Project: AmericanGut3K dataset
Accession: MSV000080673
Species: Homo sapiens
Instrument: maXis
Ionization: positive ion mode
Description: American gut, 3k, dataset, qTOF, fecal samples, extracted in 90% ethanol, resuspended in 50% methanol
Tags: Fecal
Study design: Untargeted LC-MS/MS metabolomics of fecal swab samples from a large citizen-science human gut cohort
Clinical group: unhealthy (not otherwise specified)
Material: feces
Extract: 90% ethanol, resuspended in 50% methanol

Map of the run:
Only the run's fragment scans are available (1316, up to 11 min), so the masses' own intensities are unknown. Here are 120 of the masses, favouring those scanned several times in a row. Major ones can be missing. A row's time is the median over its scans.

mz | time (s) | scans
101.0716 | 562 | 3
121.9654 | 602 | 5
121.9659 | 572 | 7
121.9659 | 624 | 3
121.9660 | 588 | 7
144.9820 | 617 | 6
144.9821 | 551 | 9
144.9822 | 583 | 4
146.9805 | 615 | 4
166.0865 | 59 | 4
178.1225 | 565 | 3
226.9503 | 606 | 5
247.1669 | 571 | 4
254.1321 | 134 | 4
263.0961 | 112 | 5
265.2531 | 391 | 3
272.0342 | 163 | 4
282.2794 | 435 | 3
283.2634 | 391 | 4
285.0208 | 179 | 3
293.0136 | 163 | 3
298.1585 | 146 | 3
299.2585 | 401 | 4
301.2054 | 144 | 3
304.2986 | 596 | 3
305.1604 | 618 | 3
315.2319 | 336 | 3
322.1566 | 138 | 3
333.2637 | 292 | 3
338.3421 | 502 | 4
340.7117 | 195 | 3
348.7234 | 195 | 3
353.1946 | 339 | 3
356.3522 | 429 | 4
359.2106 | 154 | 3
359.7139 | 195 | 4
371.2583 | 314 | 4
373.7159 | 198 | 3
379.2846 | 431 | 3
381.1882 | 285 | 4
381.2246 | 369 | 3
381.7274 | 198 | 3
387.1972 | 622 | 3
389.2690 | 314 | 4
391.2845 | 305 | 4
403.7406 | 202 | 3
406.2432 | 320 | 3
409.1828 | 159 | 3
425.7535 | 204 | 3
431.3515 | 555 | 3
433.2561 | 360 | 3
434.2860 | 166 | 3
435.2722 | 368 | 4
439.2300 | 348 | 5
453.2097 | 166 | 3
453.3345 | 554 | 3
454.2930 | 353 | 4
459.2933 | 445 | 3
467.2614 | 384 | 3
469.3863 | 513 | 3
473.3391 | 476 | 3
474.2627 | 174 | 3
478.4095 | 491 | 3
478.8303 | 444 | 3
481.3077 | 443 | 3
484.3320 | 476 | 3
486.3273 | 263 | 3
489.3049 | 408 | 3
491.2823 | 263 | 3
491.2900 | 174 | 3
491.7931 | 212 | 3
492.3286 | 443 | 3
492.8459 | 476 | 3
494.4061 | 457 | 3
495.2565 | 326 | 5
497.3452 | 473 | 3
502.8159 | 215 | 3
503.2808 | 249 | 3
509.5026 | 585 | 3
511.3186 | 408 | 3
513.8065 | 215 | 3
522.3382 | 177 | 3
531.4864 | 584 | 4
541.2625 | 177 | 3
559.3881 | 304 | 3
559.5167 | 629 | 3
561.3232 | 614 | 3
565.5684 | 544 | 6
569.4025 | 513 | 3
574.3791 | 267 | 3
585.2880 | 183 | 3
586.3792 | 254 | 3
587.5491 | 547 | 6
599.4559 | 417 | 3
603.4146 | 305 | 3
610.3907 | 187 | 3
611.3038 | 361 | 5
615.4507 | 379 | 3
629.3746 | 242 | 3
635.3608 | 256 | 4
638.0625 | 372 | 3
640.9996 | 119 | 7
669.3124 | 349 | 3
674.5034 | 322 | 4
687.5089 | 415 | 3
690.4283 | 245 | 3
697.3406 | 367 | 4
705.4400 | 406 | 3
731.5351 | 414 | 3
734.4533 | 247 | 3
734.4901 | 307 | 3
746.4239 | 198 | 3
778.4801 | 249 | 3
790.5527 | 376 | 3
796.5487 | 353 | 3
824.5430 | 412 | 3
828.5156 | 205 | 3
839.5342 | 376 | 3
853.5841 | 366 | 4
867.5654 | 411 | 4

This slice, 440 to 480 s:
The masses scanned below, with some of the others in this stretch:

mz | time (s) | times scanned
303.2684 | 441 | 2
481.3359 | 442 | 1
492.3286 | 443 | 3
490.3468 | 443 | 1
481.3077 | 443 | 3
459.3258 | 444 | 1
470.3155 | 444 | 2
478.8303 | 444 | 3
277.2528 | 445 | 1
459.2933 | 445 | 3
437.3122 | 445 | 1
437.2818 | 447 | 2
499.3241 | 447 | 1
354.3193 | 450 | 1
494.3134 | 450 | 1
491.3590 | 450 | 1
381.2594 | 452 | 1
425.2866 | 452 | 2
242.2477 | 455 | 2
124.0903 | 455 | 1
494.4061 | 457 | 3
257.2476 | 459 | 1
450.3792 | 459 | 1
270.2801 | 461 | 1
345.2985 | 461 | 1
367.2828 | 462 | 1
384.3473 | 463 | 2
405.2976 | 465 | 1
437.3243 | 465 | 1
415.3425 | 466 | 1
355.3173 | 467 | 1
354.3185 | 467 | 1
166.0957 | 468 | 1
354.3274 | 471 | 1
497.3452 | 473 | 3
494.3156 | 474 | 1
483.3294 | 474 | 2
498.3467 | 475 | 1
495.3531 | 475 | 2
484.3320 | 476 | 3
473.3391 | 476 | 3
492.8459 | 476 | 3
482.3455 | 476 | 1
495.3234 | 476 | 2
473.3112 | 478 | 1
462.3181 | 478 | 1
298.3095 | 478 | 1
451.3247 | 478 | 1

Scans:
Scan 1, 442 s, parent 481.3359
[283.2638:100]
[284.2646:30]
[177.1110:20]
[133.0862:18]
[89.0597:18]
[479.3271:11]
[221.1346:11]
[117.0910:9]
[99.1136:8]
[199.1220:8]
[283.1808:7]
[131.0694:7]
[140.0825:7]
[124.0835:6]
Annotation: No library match. No formula scored well. Fragments with one fitting formula: 133.0862 C6H13O3+, 89.0597 C4H9O2+.

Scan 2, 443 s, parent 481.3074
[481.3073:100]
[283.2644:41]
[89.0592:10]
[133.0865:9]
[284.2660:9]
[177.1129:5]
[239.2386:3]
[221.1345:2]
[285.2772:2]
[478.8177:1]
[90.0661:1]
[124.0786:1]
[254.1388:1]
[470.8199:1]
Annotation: Tentative composition C29H46KO3+. This ion alone may not settle the call.
Fragment ions:
  283.2644 C18H35O2+
  481.3073 C29H46KO3+ precursor

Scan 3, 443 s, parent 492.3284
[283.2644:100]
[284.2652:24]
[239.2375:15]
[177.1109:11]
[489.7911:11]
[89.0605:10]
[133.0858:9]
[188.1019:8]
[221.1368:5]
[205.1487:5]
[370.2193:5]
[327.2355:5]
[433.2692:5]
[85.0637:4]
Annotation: Tentative composition C28H46NO6+. A better scan would help confirm this.
Fragment ions:
  85.0637 C5H9O+
  239.2375 C16H31O+
  283.2644 C18H35O2+
  370.2193 C19H32NO6+

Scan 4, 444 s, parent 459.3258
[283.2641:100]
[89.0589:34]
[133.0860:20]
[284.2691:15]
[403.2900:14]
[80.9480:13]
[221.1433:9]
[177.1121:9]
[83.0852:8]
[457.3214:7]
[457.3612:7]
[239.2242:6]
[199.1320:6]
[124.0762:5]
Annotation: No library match. No formula scored well. Fragments with one fitting formula: 133.0860 C6H13O3+, 89.0589 C4H9O2+, 83.0852 C6H11+.

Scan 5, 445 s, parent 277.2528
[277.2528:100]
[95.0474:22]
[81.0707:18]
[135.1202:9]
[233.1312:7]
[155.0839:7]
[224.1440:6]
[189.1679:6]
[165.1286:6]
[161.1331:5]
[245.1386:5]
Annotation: Ion C19H33O+, likely [M+H]+ of C19H32O; structure open.

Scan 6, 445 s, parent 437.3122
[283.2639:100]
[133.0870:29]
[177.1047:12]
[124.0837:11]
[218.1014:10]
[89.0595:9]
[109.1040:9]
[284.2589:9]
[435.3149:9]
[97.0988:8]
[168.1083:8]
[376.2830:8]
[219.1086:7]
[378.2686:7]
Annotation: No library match. No formula scored well. Fragments with one fitting formula: 89.0595 C4H9O2+.

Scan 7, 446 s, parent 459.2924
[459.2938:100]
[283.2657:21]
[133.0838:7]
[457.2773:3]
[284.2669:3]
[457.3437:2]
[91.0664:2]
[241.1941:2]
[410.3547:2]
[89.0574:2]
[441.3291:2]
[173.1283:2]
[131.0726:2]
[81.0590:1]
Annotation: Tentative composition C24H43O8+. A better scan would help confirm this.

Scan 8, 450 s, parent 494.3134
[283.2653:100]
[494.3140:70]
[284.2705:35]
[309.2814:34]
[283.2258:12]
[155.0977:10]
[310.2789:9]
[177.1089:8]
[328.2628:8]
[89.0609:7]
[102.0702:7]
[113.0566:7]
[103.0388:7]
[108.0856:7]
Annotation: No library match. No formula scored well. Fragments with one fitting formula: 103.0388 C4H7O3+.

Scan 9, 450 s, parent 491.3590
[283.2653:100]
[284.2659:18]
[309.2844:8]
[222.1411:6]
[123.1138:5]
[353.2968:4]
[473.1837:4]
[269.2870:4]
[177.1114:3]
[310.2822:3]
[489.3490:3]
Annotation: Composition C26H51O8+; not identified further. A better scan would help confirm this.

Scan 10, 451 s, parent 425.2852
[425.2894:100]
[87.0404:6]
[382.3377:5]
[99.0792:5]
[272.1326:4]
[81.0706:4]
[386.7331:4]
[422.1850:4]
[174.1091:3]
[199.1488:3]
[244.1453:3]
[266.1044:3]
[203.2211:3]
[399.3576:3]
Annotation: Tentative composition C22H42NaO6+. A better scan would help confirm this.

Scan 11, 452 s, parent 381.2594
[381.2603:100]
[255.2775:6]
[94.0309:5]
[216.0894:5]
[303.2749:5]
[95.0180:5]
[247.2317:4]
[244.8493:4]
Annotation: Tentative composition C20H38NaO5+. This ion alone may not settle the call.

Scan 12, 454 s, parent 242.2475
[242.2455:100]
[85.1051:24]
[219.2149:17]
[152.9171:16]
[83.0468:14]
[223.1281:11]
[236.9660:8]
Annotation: Tentative composition C15H32NO+. A better scan would help confirm this.

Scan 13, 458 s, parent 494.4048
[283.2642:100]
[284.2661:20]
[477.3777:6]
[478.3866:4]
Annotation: Composition C26H56NO7+; not identified further. Some main peaks are unassigned, so the spectrum may be mixed.

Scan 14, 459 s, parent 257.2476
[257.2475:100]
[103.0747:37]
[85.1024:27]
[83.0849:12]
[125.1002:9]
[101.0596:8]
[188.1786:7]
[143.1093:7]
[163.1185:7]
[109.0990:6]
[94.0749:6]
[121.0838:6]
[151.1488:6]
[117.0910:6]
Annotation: Ion C16H33O2+, likely [M+H]+ of C16H32O2; structure open.

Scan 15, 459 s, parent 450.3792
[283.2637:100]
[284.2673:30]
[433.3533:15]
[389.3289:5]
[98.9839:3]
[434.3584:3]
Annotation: Composition C24H52NO6+; not identified further. Some main peaks are unassigned, so the spectrum may be mixed.

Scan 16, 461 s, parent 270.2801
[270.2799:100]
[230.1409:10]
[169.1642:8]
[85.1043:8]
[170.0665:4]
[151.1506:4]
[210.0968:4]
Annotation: Composition C17H36NO+; not identified further. A better scan would help confirm this.

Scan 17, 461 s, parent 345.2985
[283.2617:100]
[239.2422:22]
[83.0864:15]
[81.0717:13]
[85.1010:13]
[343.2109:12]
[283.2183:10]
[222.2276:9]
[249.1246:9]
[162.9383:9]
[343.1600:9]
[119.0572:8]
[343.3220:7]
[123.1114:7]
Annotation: Ion C20H41O4+, likely [M+H]+ of C20H40O4; structure open.
Fragment ions:
  85.1010 C6H13+
  283.2617 C18H35O2+ (C2H6O2 lost)
Structure candidates for C20H40O4 [M+H]+, most likely first:
  2-(2-hydroxyethoxy)ethyl hexadecanoate, CCCCCCCCCCCCCCCC(=O)OCCOCCO 0.38
  14-(1-hydroxyethoxy)-3,3,14-trimethylpentadecanoic acid, CC(O)OC(C)(C)CCCCCCCCCCC(C)(C)CC(=O)O 0.10
  1-hydroxyethyl 12-hydroxyoctadecanoate, CCCCCCC(O)CCCCCCCCCCC(=O)OC(C)O 0.03
  none of these 0.49

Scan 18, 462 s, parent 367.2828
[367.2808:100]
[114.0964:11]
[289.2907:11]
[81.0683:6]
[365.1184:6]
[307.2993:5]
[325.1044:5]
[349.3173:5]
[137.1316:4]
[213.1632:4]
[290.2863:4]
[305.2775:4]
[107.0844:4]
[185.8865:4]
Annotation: Comes out with scan 17, and together they fit one molecule, C20H40O4, as [M+H]+ there and [M+Na]+ here. From this scan alone: Tentative composition C22H39O4+. A better scan would help confirm this.

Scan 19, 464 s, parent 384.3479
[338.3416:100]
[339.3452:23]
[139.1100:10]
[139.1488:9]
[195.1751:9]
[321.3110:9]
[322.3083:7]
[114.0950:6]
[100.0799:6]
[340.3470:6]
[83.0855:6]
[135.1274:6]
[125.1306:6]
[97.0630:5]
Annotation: Composition C23H46NO3+; not identified further. A better scan would help confirm this.
Fragment ions:
  83.0855 C6H11+
  139.1488 C10H19+
  195.1751 C13H23O+
  322.3083 C21H40NO+ (C2H6O2 lost)
  338.3416 C22H44NO+ (CH2O2 lost)

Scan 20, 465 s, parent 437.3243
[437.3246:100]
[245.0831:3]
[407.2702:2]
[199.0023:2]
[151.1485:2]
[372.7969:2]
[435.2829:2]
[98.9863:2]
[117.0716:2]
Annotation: Tentative composition C24H46NaO5+. This ion alone may not settle the call.

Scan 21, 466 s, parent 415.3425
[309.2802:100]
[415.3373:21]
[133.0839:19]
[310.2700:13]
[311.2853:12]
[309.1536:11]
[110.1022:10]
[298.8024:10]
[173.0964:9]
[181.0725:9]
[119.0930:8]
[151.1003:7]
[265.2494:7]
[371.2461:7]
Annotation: Tentative composition C24H47O5+.

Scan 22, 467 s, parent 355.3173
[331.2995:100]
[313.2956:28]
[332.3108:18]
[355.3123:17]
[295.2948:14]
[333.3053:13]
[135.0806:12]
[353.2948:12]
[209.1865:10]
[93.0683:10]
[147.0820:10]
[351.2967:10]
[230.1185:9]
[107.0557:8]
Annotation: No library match. No formula scored well. Losses from the precursor: C2H4O2 to 295.2948. Fragments with one fitting formula: 135.0806 C9H11O+.

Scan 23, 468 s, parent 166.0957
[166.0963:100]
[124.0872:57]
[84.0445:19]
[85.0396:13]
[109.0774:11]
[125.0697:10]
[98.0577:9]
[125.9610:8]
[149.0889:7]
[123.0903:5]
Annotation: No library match. No formula scored well. Fragments with one fitting formula: 85.0396 C3H5N2O+, 84.0445 C4H6NO+.

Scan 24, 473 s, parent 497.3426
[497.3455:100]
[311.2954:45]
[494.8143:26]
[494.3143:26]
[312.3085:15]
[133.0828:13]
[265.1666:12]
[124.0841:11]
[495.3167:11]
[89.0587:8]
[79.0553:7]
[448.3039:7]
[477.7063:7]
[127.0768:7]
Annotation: Tentative composition C26H50NaO7+. This ion alone may not settle the call.

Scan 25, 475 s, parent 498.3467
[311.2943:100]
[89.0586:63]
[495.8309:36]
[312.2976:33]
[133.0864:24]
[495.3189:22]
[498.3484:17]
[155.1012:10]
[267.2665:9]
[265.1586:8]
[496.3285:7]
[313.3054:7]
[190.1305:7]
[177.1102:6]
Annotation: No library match. No formula scored well. Fragments with one fitting formula: 133.0864 C6H13O3+, 89.0586 C4H9O2+.

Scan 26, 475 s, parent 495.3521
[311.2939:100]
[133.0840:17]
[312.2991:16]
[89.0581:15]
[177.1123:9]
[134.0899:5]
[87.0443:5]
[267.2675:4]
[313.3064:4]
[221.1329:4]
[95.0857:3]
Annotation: Tentative composition C24H52N2O6P+. A better scan would help confirm this.
Fragment ions:
  87.0443 C4H7O2+
  267.2675 C18H35O+
  311.2939 C20H39O2+

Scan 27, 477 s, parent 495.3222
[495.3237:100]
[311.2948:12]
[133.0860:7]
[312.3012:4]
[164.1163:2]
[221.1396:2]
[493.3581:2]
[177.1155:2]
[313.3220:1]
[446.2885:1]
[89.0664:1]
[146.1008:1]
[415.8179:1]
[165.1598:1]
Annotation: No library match. Ranked ion formulas (unconfirmed): C30H43N2O4+ 0.12. Fragments with one fitting formula: 133.0860 C6H13O3+.

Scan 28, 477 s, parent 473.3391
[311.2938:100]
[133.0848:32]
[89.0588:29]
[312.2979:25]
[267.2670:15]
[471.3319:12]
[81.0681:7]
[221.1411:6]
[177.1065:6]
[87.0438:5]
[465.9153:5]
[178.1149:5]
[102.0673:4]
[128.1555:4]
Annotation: Tentative composition C28H45N2O4+. A better scan would help confirm this.
Fragment ions:
  87.0438 C4H7O2+
  267.2670 C18H35O+
  311.2938 C20H39O2+

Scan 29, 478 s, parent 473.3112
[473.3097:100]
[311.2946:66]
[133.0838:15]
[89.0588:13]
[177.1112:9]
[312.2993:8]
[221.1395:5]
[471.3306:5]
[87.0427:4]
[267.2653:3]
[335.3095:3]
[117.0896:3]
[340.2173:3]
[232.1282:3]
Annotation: Tentative composition C25H45O8+. A better scan would help confirm this.
Fragment ions:
  89.0588 C4H9O2+
  177.1112 C8H17O4+
  311.2946 C20H39O2+
  473.3097 C25H45O8+ precursor

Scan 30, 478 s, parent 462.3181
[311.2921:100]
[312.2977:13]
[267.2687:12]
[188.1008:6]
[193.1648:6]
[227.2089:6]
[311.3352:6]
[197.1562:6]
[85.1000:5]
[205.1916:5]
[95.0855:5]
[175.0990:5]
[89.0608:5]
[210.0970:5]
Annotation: Tentative composition C27H44NO5+. A better scan would help confirm this.
Fragment ions:
  85.1000 C6H13+
  95.0855 C7H11+
  267.2687 C18H35O+
  311.2921 C20H39O2+
Structure candidates for C27H40O5 [M+NH4]+, most likely first:
  Nummularogenin, CC1CCC2(OC1)OC1CC3C4CCC5CC(O)C(=O)CC5(C)C4CC(=O)C3(C)C1C2C 0.10
  CC1CCC2(OC1)OC1CC3C4CCC5CC(O)CCC5(C)C4C(=O)C(=O)C3(C)C1C2C 0.07
  CC1COC2(OC3CC4C5CCC6CC(O)CCC6(C)C5CC(=O)C4(C)C3C2C)C(=O)C1 0.06
  Kammogenin, CC1CCC2(OC1)OC1CC3C4CC=C5CC(O)C(O)CC5(C)C4CC(=O)C3(C)C1C2C 0.05
  CC1CCC2(OC1)OC1CC3C4CCC5=CC(O)C(O)CC5(C)C4CC(=O)C3(C)C1C2C 0.03
  none of these 0.69

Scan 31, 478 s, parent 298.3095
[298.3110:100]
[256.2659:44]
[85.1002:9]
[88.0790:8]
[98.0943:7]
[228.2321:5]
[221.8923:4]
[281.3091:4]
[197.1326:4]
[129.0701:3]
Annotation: Ion C19H40NO+, likely [M+H]+ of C19H39NO; structure open.

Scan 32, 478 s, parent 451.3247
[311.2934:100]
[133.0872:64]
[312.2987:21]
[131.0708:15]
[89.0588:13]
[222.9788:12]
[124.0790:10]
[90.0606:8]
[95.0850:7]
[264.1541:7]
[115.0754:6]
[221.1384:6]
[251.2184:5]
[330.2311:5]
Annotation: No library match. No formula scored well. Fragments with one fitting formula: 131.0708 C6H11O3+, 115.0754 C6H11O2+, 95.0850 C7H11+, 89.0588 C4H9O2+.

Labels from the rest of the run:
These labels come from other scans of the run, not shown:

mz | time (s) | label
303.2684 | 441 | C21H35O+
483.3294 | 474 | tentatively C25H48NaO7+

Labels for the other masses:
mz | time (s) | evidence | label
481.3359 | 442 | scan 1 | unlabelled
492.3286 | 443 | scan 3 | tentatively C28H46NO6+
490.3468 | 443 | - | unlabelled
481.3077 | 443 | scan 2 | tentatively C29H46KO3+
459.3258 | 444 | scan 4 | unlabelled
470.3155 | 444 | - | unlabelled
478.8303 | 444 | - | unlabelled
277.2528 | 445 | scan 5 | probably C19H32O [M+H]+
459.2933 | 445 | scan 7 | tentatively C24H43O8+
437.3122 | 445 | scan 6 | unlabelled
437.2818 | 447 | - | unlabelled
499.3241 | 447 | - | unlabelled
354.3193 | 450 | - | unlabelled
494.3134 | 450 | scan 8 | unlabelled
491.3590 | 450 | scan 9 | probably C26H51O8+
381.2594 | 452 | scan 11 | tentatively C20H38NaO5+
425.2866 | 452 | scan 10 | tentatively C22H42NaO6+
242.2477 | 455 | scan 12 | tentatively C15H32NO+
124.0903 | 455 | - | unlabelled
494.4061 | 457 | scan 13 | probably C26H56NO7+ (the spectrum may be mixed)
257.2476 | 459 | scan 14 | probably C16H32O2 [M+H]+
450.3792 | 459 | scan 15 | probably C24H52NO6+ (the spectrum may be mixed)
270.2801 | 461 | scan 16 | probably C17H36NO+
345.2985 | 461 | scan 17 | probably C20H40O4 [M+H]+
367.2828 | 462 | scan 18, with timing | tentatively C22H39O4+, though it may just be [M+Na]+ of the molecule that gives 345.2985 (C20H40O4)
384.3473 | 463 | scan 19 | probably C23H46NO3+
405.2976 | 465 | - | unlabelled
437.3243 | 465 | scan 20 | tentatively C24H46NaO5+
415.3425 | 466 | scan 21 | tentatively C24H47O5+
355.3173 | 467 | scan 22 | unlabelled
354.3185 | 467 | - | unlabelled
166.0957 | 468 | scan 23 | unlabelled
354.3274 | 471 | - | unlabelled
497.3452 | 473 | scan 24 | tentatively C26H50NaO7+
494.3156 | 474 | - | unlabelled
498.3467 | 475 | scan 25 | unlabelled
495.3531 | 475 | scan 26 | tentatively C24H52N2O6P+
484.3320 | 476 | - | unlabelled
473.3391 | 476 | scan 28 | tentatively C28H45N2O4+
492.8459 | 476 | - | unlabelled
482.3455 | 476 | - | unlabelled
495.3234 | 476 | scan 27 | unlabelled
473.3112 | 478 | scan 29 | tentatively C25H45O8+
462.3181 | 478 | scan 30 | tentatively C27H44NO5+
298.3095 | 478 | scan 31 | probably C19H39NO [M+H]+
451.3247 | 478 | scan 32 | unlabelled